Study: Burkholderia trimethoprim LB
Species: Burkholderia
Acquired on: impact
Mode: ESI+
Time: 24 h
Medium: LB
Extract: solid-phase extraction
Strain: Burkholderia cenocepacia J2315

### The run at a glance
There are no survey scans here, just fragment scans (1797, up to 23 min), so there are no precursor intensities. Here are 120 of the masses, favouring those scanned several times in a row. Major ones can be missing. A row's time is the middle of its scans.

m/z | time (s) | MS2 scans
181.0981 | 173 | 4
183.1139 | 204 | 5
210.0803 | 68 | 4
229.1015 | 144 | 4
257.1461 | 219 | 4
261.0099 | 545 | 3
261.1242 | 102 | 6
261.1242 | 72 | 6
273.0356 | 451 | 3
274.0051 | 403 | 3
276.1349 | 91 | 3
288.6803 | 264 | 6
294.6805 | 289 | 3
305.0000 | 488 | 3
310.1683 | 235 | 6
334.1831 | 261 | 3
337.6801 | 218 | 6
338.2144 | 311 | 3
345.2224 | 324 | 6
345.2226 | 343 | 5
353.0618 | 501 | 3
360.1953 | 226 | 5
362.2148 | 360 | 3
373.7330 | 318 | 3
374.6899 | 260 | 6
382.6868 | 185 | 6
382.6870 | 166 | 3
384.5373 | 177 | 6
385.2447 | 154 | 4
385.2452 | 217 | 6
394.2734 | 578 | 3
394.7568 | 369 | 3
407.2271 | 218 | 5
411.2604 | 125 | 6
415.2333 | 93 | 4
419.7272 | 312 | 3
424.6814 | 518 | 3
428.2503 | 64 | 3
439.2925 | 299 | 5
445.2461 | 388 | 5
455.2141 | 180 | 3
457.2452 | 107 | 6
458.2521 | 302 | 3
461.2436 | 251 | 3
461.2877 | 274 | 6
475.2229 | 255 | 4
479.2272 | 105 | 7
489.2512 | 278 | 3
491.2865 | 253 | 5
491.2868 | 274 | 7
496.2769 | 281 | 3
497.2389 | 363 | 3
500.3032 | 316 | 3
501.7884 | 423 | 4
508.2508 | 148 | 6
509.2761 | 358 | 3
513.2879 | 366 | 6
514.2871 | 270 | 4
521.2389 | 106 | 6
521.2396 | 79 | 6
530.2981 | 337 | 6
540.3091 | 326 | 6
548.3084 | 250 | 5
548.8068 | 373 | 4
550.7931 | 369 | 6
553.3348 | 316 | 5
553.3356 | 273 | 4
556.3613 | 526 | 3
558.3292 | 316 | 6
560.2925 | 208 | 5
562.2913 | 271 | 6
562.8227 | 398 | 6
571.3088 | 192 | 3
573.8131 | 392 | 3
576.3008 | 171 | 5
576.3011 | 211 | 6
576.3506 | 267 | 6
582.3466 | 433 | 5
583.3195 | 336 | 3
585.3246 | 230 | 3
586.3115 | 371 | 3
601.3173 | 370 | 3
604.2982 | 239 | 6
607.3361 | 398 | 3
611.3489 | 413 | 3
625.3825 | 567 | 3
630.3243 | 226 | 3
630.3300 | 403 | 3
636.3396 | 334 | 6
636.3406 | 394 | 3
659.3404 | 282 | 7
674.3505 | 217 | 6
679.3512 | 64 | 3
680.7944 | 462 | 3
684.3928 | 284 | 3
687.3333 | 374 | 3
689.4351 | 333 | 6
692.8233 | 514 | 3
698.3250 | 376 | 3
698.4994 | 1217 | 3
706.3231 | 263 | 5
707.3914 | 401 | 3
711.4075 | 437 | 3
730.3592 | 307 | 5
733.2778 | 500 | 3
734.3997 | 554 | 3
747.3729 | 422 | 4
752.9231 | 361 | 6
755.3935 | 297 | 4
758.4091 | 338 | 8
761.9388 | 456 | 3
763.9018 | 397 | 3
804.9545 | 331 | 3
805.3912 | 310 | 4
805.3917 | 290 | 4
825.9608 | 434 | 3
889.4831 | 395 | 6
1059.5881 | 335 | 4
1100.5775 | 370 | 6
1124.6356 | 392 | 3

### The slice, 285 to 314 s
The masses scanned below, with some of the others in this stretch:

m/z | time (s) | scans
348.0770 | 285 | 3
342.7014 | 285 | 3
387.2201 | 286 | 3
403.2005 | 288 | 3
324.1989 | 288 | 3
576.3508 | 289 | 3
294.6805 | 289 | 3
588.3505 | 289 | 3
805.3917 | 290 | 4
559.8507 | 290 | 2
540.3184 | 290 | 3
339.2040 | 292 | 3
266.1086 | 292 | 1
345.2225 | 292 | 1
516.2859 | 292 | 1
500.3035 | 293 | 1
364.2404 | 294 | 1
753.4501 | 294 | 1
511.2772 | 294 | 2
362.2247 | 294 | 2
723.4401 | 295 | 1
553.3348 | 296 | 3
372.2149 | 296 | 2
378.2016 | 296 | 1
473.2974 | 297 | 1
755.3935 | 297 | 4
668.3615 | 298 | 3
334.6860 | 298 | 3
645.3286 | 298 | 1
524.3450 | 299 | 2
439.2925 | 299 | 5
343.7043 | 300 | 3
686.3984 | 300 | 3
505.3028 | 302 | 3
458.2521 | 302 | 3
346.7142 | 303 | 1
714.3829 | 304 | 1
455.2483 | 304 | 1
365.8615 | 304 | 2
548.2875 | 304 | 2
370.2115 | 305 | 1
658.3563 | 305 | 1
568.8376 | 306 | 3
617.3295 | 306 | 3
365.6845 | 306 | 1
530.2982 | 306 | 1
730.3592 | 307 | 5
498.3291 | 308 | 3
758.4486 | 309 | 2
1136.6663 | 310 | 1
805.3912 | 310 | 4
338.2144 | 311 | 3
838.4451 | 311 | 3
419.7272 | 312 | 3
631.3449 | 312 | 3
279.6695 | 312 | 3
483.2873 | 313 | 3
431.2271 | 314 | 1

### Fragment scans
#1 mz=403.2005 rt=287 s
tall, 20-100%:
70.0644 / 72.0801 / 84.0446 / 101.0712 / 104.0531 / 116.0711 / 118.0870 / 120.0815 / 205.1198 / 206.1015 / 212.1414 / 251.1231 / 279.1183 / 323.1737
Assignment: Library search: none. Formula: undetermined. Low-mass fragments fit 120.0815 C8H10N+, 118.0870 C5H12NO2+, 116.0711 C5H10NO2+, 101.0712 C4H9N2O+, 72.0801 C4H10N+, 70.0644 C4H8N+. Often a marker: 120.0815 (phenylalanine immonium), 70.0644 (proline immonium); isomers are possible.

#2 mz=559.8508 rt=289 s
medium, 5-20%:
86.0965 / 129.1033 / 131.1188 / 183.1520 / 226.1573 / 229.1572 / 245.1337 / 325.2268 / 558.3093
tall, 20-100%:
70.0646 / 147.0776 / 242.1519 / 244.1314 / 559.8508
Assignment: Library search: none. Formula: undetermined. Low-mass fragments fit 86.0965 C5H12N+, 70.0646 C4H8N+. Often a marker: 86.0965 (leucine or isoleucine immonium), 70.0646 (proline immonium); isomers are possible.

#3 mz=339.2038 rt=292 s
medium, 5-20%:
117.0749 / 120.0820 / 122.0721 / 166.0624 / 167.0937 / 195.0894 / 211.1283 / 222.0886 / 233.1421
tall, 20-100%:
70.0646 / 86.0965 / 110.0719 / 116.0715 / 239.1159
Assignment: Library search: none. Formula: undetermined. Low-mass fragments fit 120.0820 C8H10N+, 116.0715 C5H10NO2+, 86.0965 C5H12N+, 70.0646 C4H8N+. Often a marker: 86.0965 (leucine or isoleucine immonium), 70.0646 (proline immonium); isomers are possible.

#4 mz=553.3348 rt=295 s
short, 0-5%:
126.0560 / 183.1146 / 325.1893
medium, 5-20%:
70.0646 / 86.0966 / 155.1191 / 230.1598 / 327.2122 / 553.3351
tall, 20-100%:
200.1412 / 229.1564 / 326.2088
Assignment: Tentatively CCC(C)C(NC(=O)C(N)CC(N)=O)C(=O)N1CCCC1C(=O)N1CCCC1C(=O)NC(CC(C)C)C(=O)O or a related isomer (C26H44N6O7, [M+H]+). Estimated probability 0.53.
Peak formulas, by exact mass:
  70.0646 C4H8N+
  86.0966 C5H12N+
  126.0560 C6H8NO2+
  155.1191 C8H15N2O+
  183.1146 C9H15N2O2+
  200.1412 C9H18N3O2+
  325.1893 C15H25N4O4+
  326.2088 C16H28N3O4+
  553.3351 C26H45N6O7+ precursor

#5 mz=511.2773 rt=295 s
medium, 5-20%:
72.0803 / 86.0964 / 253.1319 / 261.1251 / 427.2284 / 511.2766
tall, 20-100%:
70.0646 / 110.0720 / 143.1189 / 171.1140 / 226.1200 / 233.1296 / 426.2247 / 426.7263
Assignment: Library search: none. Formula: undetermined. Low-mass fragments fit 86.0964 C5H12N+, 72.0803 C4H10N+, 70.0646 C4H8N+. Often a marker: 86.0964 (leucine or isoleucine immonium), 70.0646 (proline immonium); isomers are possible.

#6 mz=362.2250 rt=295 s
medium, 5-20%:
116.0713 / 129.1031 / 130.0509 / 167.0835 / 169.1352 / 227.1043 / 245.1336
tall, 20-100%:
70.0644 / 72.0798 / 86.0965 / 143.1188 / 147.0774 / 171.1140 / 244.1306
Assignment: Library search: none. Formula: undetermined. Low-mass fragments fit 130.0509 C5H8NO3+, 116.0713 C5H10NO2+, 86.0965 C5H12N+, 72.0798 C4H10N+, 70.0644 C4H8N+. Often a marker: 86.0965 (leucine or isoleucine immonium), 70.0644 (proline immonium); isomers are possible.

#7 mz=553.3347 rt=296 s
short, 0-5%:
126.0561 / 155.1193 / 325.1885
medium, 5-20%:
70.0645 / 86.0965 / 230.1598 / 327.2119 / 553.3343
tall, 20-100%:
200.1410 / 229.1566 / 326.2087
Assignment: Tentatively CCC(C)C(NC(=O)C(N)CC(N)=O)C(=O)N1CCCC1C(=O)N1CCCC1C(=O)NC(CC(C)C)C(=O)O or a related isomer (C26H44N6O7, [M+H]+). Estimated probability 0.53. Class: Polypeptides.
Peak formulas, by exact mass:
  70.0645 C4H8N+
  86.0965 C5H12N+
  126.0561 C6H8NO2+
  155.1193 C8H15N2O+
  200.1410 C9H18N3O2+
  325.1885 C15H25N4O4+
  326.2087 C16H28N3O4+
  553.3343 C26H45N6O7+ precursor

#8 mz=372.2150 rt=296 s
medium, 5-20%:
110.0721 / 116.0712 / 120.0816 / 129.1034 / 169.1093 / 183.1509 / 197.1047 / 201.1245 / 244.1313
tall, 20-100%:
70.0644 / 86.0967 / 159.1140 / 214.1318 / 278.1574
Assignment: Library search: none. Formula: undetermined. Low-mass fragments fit 120.0816 C8H10N+, 116.0712 C5H10NO2+, 86.0967 C5H12N+, 70.0644 C4H8N+. Often a marker: 86.0967 (leucine or isoleucine immonium), 70.0644 (proline immonium); isomers are possible.

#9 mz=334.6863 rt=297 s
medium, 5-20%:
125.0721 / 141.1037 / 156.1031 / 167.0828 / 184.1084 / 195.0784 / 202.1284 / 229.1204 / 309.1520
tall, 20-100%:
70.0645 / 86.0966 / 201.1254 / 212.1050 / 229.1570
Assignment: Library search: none. Formula: undetermined. Low-mass fragments fit 86.0966 C5H12N+, 70.0645 C4H8N+. Often a marker: 86.0966 (leucine or isoleucine immonium), 70.0645 (proline immonium); isomers are possible.

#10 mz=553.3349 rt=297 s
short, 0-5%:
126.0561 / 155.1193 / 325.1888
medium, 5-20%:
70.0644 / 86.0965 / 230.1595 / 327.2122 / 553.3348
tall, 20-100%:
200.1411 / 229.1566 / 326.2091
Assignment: Tentatively CCC(C)C(NC(=O)C(N)CC(N)=O)C(=O)N1CCCC1C(=O)N1CCCC1C(=O)NC(CC(C)C)C(=O)O or a related isomer (C26H44N6O7, [M+H]+). Estimated probability 0.53. Class: Polypeptides.
Peak formulas, by exact mass:
  70.0644 C4H8N+
  86.0965 C5H12N+
  126.0561 C6H8NO2+
  155.1193 C8H15N2O+
  200.1411 C9H18N3O2+
  325.1888 C15H25N4O4+
  326.2091 C16H28N3O4+
  553.3348 C26H45N6O7+ precursor

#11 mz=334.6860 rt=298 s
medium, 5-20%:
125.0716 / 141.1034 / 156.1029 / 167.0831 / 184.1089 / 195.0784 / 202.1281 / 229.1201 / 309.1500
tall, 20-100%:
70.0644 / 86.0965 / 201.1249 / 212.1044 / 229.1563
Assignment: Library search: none. Formula: undetermined. Low-mass fragments fit 86.0965 C5H12N+, 70.0644 C4H8N+. Often a marker: 86.0965 (leucine or isoleucine immonium), 70.0644 (proline immonium); isomers are possible.

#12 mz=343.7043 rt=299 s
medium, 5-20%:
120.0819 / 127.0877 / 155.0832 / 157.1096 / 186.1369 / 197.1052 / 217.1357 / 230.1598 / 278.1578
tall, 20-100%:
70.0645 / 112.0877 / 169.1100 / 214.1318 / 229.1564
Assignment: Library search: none. Formula: undetermined. Low-mass fragments fit 120.0819 C8H10N+, 70.0645 C4H8N+. Often a marker: 70.0645 (proline immonium); isomers are possible.

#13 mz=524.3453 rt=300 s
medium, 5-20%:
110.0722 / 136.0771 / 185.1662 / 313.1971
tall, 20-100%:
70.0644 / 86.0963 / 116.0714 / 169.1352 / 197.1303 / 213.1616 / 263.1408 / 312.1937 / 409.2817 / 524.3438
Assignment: Tentatively CC(C)CC(NC(=O)C(N)C(C)C)C(=O)N1CCCC1C(=O)NC(C(=O)N1CCCC1C(=O)O)C(C)C or a related isomer (C26H45N5O6, [M+H]+). Estimated probability 0.59. Class: Polypeptides.
Peak formulas, by exact mass:
  70.0644 C4H8N+
  86.0963 C5H12N+
  110.0722 C5H8N3+
  116.0714 C5H10NO2+
  136.0771 C8H10NO+
  169.1352 C9H17N2O+
  185.1662 C10H21N2O+
  197.1303 C10H17N2O2+
  213.1616 C11H21N2O2+
  263.1408 C14H19N2O3+
  312.1937 C15H26N3O4+
  409.2817 C21H37N4O4+ (loss of C5H9NO2)
  524.3438 C26H46N5O6+ precursor

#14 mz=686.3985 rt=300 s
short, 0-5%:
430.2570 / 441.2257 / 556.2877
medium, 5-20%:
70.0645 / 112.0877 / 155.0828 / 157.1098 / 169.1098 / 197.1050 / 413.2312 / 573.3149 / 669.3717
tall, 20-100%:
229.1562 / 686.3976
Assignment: Tentatively CCC(C)C(NC(=O)C1CCCN1C(=O)C(Cc1ccccc1)NC(=O)C1CCCN1C(=O)CNC(=O)C(N)CCCNC(=N)N)C(=O)O or a related isomer (C33H51N9O7, [M+H]+). Estimated probability 0.63.
Peak formulas, by exact mass:
  70.0645 C4H8N+
  112.0877 C5H10N3+
  155.0828 C7H11N2O2+
  157.1098 C6H13N4O+
  169.1098 C7H13N4O+
  197.1050 C8H13N4O2+
  556.2877 C27H38N7O6+ (loss of C6H14N2O)
  573.3149 C27H41N8O6+ (loss of C6H11NO)
  669.3717 C33H49N8O7+ (loss of NH3)
  686.3976 C33H52N9O7+ precursor

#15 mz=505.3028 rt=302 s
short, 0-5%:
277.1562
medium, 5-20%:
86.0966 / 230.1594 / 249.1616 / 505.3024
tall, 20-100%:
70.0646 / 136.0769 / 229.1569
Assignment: Tentatively CCC(C)C(NC(=O)C1CCCN1C(=O)C(NC(=O)C(N)Cc1ccc(O)cc1)C(C)CC)C(=O)O or a related isomer (C26H40N4O6, [M+H]+). Estimated probability 0.53.
Peak formulas, by exact mass:
  70.0646 C4H8N+
  86.0966 C5H12N+
  136.0769 C8H10NO+
  249.1616 C14H21N2O2+
  277.1562 C15H21N2O3+
  505.3024 C26H41N4O6+ precursor

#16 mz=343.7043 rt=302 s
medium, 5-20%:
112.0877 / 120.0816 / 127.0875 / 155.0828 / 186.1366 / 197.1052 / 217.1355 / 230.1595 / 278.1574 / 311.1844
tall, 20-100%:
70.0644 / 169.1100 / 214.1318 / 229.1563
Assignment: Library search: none. Formula: undetermined. Low-mass fragments fit 120.0816 C8H10N+, 70.0644 C4H8N+. Often a marker: 70.0644 (proline immonium); isomers are possible.

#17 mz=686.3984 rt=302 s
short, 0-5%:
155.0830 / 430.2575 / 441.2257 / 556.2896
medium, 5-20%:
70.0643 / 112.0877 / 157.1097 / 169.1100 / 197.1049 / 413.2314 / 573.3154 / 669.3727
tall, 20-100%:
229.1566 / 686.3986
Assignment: Tentatively CCC(C)C(NC(=O)C1CCCN1C(=O)C(Cc1ccccc1)NC(=O)C1CCCN1C(=O)CNC(=O)C(N)CCCNC(=N)N)C(=O)O or a related isomer (C33H51N9O7, [M+H]+). Estimated probability 0.62. Class: Polypeptides.
Peak formulas, by exact mass:
  70.0643 C4H8N+
  112.0877 C5H10N3+
  155.0830 C7H11N2O2+
  157.1097 C6H13N4O+
  169.1100 C7H13N4O+
  556.2896 C27H38N7O6+ (loss of C6H14N2O)
  573.3154 C27H41N8O6+ (loss of C6H11NO)
  669.3727 C33H49N8O7+ (loss of NH3)
  686.3986 C33H52N9O7+ precursor

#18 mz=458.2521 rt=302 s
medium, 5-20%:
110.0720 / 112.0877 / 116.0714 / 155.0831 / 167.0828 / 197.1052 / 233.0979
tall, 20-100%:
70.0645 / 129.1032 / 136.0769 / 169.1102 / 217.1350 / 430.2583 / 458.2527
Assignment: Likely formula C22H31N7O4 ([M+H]+, ion C22H32N7O4+). Estimated probability 0.89.
Ranked candidates for C22H31N7O4 [M+H]+:
  7% N=C(N)NCCCC1NC(=O)C(Cc2ccccc2)NC(=O)C2CCCN2C(=O)CNC1=O (in silico)
  3% N=C(N)NCCCC1NC(=O)CNC(=O)C(Cc2ccccc2)NC(=O)C2CCCN2C1=O (in silico)
  90% other
Peak formulas, by exact mass:
  70.0645 C4H8N+
  110.0720 C5H8N3+
  112.0877 C5H10N3+
  116.0714 C5H10NO2+
  129.1032 C6H13N2O+
  136.0769 C8H10NO+
  155.0831 C7H11N2O2+
  167.0828 C8H11N2O2+
  169.1102 C7H13N4O+
  197.1052 C8H13N4O2+
  217.1350 C13H17N2O+
  233.0979 C17H13O+
  430.2583 C21H32N7O3+ (loss of CO)
  458.2527 C22H32N7O4+ precursor

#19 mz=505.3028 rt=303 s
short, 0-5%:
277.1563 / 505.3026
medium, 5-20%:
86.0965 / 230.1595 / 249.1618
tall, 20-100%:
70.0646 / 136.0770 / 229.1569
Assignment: Tentatively CCC(C)C(NC(=O)C1CCCN1C(=O)C(NC(=O)C(N)Cc1ccc(O)cc1)C(C)CC)C(=O)O or a related isomer (C26H40N4O6, [M+H]+). Estimated probability 0.53.
Peak formulas, by exact mass:
  70.0646 C4H8N+
  86.0965 C5H12N+
  136.0770 C8H10NO+
  249.1618 C14H21N2O2+
  277.1563 C15H21N2O3+
  505.3026 C26H41N4O6+ precursor

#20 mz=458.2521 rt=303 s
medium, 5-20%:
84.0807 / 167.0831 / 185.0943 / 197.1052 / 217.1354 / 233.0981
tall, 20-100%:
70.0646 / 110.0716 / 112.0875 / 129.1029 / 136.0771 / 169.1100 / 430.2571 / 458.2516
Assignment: Likely formula C22H31N7O4 ([M+H]+, ion C22H32N7O4+). Estimated probability 0.87. Class: Carboxylic acids and derivatives.
Ranked candidates for C22H31N7O4 [M+H]+:
  7% N=C(N)NCCCC1NC(=O)C(Cc2ccccc2)NC(=O)C2CCCN2C(=O)CNC1=O (in silico)
  3% N=C(N)NCCCC1NC(=O)CNC(=O)C(Cc2ccccc2)NC(=O)C2CCCN2C1=O (in silico)
  90% other
Peak formulas, by exact mass:
  70.0646 C4H8N+
  84.0807 C5H10N+
  110.0716 C5H8N3+
  112.0875 C5H10N3+
  129.1029 C6H13N2O+
  136.0771 C8H10NO+
  167.0831 C8H11N2O2+
  169.1100 C7H13N4O+
  185.0943 C8H13N2O3+
  197.1052 C8H13N4O2+
  217.1354 C13H17N2O+
  233.0981 C17H13O+
  430.2571 C21H32N7O3+ (loss of CO)
  458.2516 C22H32N7O4+ precursor

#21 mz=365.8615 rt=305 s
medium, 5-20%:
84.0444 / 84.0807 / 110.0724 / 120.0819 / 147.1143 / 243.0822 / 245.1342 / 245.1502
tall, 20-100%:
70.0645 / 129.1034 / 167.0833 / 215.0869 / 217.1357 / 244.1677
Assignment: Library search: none. Formula: undetermined. Low-mass fragments fit 120.0819 C8H10N+, 84.0807 C5H10N+, 70.0645 C4H8N+. Often a marker: 120.0819 (phenylalanine immonium), 84.0807 (lysine or pipecolate immonium), 70.0645 (proline immonium); isomers are possible.

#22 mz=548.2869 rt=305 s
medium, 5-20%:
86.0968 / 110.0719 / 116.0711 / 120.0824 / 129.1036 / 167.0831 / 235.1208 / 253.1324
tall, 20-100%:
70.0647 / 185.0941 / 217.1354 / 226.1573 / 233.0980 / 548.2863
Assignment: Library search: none. Formula: undetermined. Low-mass fragments fit 120.0824 C8H10N+, 116.0711 C5H10NO2+, 86.0968 C5H12N+, 70.0647 C4H8N+. Often a marker: 120.0824 (phenylalanine immonium), 86.0968 (leucine or isoleucine immonium), 70.0647 (proline immonium); isomers are possible.

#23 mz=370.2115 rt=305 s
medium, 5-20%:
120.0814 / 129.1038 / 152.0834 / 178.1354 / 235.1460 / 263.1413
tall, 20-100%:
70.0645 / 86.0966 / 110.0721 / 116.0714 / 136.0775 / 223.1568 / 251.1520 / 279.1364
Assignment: Ion formula probably C16H28N5O5+. This spectrum alone may not be enough to confirm it. Estimated probability 0.68.
Peak formulas, by exact mass:
  70.0645 C4H8N+
  86.0966 C5H12N+
  110.0721 C5H8N3+
  116.0714 C5H10NO2+
  120.0814 C8H10N+
  129.1038 C6H13N2O+
  136.0775 C8H10NO+
  152.0834 C7H10N3O+
  178.1354 C10H16N3+ (loss of C6H12N2O5)
  235.1460 C13H19N2O2+ (loss of C3H9N3O3)
  251.1520 C12H19N4O2+ (loss of C4H9NO3)
  263.1413 C14H19N2O3+ (loss of C2H9N3O2)
  279.1364 C14H19N2O4+ (loss of C2H9N3O)

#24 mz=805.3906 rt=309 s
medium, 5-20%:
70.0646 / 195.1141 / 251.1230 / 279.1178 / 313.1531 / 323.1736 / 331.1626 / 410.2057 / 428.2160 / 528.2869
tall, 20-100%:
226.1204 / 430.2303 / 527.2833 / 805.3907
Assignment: Likely formula C37H56N8O10S ([M+H]+, ion C37H57N8O10S+). Estimated probability 0.90.
Ranked candidates for C37H56N8O10S [M+H]+:
  19% CSCCC(N)C(=O)NC(Cc1ccccc1)C(=O)N1CCCC1C(=O)N1CCCC1C(=O)NC(CCC(N)=O)C(=O)NC(CO)C(=O)NC(C(=O)O)C(C)C (in silico)
  81% other
Peak formulas, by exact mass:
  70.0646 C4H8N+
  226.1204 C10H16N3O3+
  805.3907 C37H57N8O10S+ precursor

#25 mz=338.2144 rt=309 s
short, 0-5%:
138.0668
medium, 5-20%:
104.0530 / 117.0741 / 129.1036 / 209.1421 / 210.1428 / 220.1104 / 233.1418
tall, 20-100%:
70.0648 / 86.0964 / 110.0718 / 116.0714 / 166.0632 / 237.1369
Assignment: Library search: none. Formula: undetermined. Low-mass fragments fit 116.0714 C5H10NO2+, 86.0964 C5H12N+, 70.0648 C4H8N+. Often a marker: 86.0964 (leucine or isoleucine immonium), 70.0648 (proline immonium); isomers are possible.

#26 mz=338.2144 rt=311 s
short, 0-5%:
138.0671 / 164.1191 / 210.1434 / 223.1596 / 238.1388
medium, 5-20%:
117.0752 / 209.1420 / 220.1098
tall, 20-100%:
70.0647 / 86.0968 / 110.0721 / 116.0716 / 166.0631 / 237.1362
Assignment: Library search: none. Formula: undetermined. Low-mass fragments fit 116.0716 C5H10NO2+, 86.0968 C5H12N+, 70.0647 C4H8N+. Often a marker: 86.0968 (leucine or isoleucine immonium), 70.0647 (proline immonium); isomers are possible.

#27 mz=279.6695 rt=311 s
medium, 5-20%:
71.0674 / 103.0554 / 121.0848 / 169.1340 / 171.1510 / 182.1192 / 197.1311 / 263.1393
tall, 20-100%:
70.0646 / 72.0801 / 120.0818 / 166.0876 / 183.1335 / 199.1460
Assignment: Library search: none. Formula: undetermined. Low-mass fragments fit 72.0801 C4H10N+, 70.0646 C4H8N+. Often a marker: 70.0646 (proline immonium); isomers are possible.

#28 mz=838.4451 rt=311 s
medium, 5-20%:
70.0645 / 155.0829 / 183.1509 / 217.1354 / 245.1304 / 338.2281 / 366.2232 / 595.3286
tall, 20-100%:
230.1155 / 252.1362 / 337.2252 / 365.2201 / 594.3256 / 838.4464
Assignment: Tentatively CCC(C)C(NC(=O)C1CCCN1C(=O)CNC(=O)C1CCCN1C(=O)C(Cc1ccccc1)NC(=O)C1CCCN1)C(=O)N1CCCC1C(=O)NC(CC(N)=O)C(=O)O or a related isomer (C41H59N9O10, [M+H]+). Estimated probability 0.51.
Peak formulas, by exact mass:
  70.0645 C4H8N+
  155.0829 C7H11N2O2+
  217.1354 C13H17N2O+
  245.1304 C14H17N2O2+
  252.1362 C12H18N3O3+
  838.4464 C41H60N9O10+ precursor

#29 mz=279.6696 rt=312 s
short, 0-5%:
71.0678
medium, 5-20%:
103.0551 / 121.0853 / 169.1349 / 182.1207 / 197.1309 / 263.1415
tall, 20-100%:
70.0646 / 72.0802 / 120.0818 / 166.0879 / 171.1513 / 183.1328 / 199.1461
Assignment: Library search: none. Formula: undetermined. Low-mass fragments fit 72.0802 C4H10N+, 70.0646 C4H8N+. Often a marker: 70.0646 (proline immonium); isomers are possible.

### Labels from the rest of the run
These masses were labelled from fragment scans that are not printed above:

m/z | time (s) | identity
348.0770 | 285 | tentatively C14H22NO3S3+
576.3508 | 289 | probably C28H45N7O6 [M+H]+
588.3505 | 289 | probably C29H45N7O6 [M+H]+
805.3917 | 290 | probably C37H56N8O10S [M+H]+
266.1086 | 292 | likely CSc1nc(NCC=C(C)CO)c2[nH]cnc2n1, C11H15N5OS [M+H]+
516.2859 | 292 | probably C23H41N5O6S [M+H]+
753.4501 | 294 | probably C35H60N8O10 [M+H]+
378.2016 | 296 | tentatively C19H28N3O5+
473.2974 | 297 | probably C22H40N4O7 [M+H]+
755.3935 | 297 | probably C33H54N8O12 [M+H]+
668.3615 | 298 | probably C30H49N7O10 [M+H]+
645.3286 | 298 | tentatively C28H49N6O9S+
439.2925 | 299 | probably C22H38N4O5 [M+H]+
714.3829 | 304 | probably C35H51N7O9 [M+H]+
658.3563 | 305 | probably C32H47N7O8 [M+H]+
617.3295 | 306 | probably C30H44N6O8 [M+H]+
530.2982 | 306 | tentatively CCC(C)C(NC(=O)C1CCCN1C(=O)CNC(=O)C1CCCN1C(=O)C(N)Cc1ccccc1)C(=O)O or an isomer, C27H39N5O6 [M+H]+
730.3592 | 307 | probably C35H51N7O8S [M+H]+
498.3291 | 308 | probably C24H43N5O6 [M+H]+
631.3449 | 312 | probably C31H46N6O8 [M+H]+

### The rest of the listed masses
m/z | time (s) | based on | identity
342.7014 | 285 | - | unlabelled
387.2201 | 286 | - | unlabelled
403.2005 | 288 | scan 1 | unlabelled
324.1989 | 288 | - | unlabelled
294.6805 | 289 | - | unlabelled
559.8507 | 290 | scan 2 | unlabelled
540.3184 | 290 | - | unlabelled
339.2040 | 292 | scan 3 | unlabelled
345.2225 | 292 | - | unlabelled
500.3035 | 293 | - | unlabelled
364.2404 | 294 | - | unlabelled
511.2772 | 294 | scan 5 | unlabelled
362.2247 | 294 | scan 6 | unlabelled
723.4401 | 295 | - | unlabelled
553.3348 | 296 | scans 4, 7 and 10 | tentatively CCC(C)C(NC(=O)C(N)CC(N)=O)C(=O)N1CCCC1C(=O)N1CCCC1C(=O)NC(CC(C)C)C(=O)O or an isomer, C26H44N6O7 [M+H]+
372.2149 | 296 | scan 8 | unlabelled
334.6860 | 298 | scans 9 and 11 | unlabelled
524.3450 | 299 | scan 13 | tentatively CC(C)CC(NC(=O)C(N)C(C)C)C(=O)N1CCCC1C(=O)NC(C(=O)N1CCCC1C(=O)O)C(C)C or an isomer, C26H45N5O6 [M+H]+
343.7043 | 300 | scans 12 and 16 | unlabelled
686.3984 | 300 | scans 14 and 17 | tentatively CCC(C)C(NC(=O)C1CCCN1C(=O)C(Cc1ccccc1)NC(=O)C1CCCN1C(=O)CNC(=O)C(N)CCCNC(=N)N)C(=O)O or an isomer, C33H51N9O7 [M+H]+
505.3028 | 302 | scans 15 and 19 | tentatively CCC(C)C(NC(=O)C1CCCN1C(=O)C(NC(=O)C(N)Cc1ccc(O)cc1)C(C)CC)C(=O)O or an isomer, C26H40N4O6 [M+H]+
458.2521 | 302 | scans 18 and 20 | probably C22H31N7O4 [M+H]+
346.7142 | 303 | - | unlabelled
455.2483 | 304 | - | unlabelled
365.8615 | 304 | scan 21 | unlabelled
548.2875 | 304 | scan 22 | unlabelled
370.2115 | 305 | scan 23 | tentatively C16H28N5O5+
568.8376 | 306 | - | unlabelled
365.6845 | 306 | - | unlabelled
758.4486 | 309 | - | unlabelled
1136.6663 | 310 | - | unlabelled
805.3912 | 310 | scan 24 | probably C37H56N8O10S [M+H]+
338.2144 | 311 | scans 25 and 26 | unlabelled
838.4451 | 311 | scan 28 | tentatively CCC(C)C(NC(=O)C1CCCN1C(=O)CNC(=O)C1CCCN1C(=O)C(Cc1ccccc1)NC(=O)C1CCCN1)C(=O)N1CCCC1C(=O)NC(CC(N)=O)C(=O)O or an isomer, C41H59N9O10 [M+H]+
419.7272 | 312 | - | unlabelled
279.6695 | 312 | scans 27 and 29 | unlabelled
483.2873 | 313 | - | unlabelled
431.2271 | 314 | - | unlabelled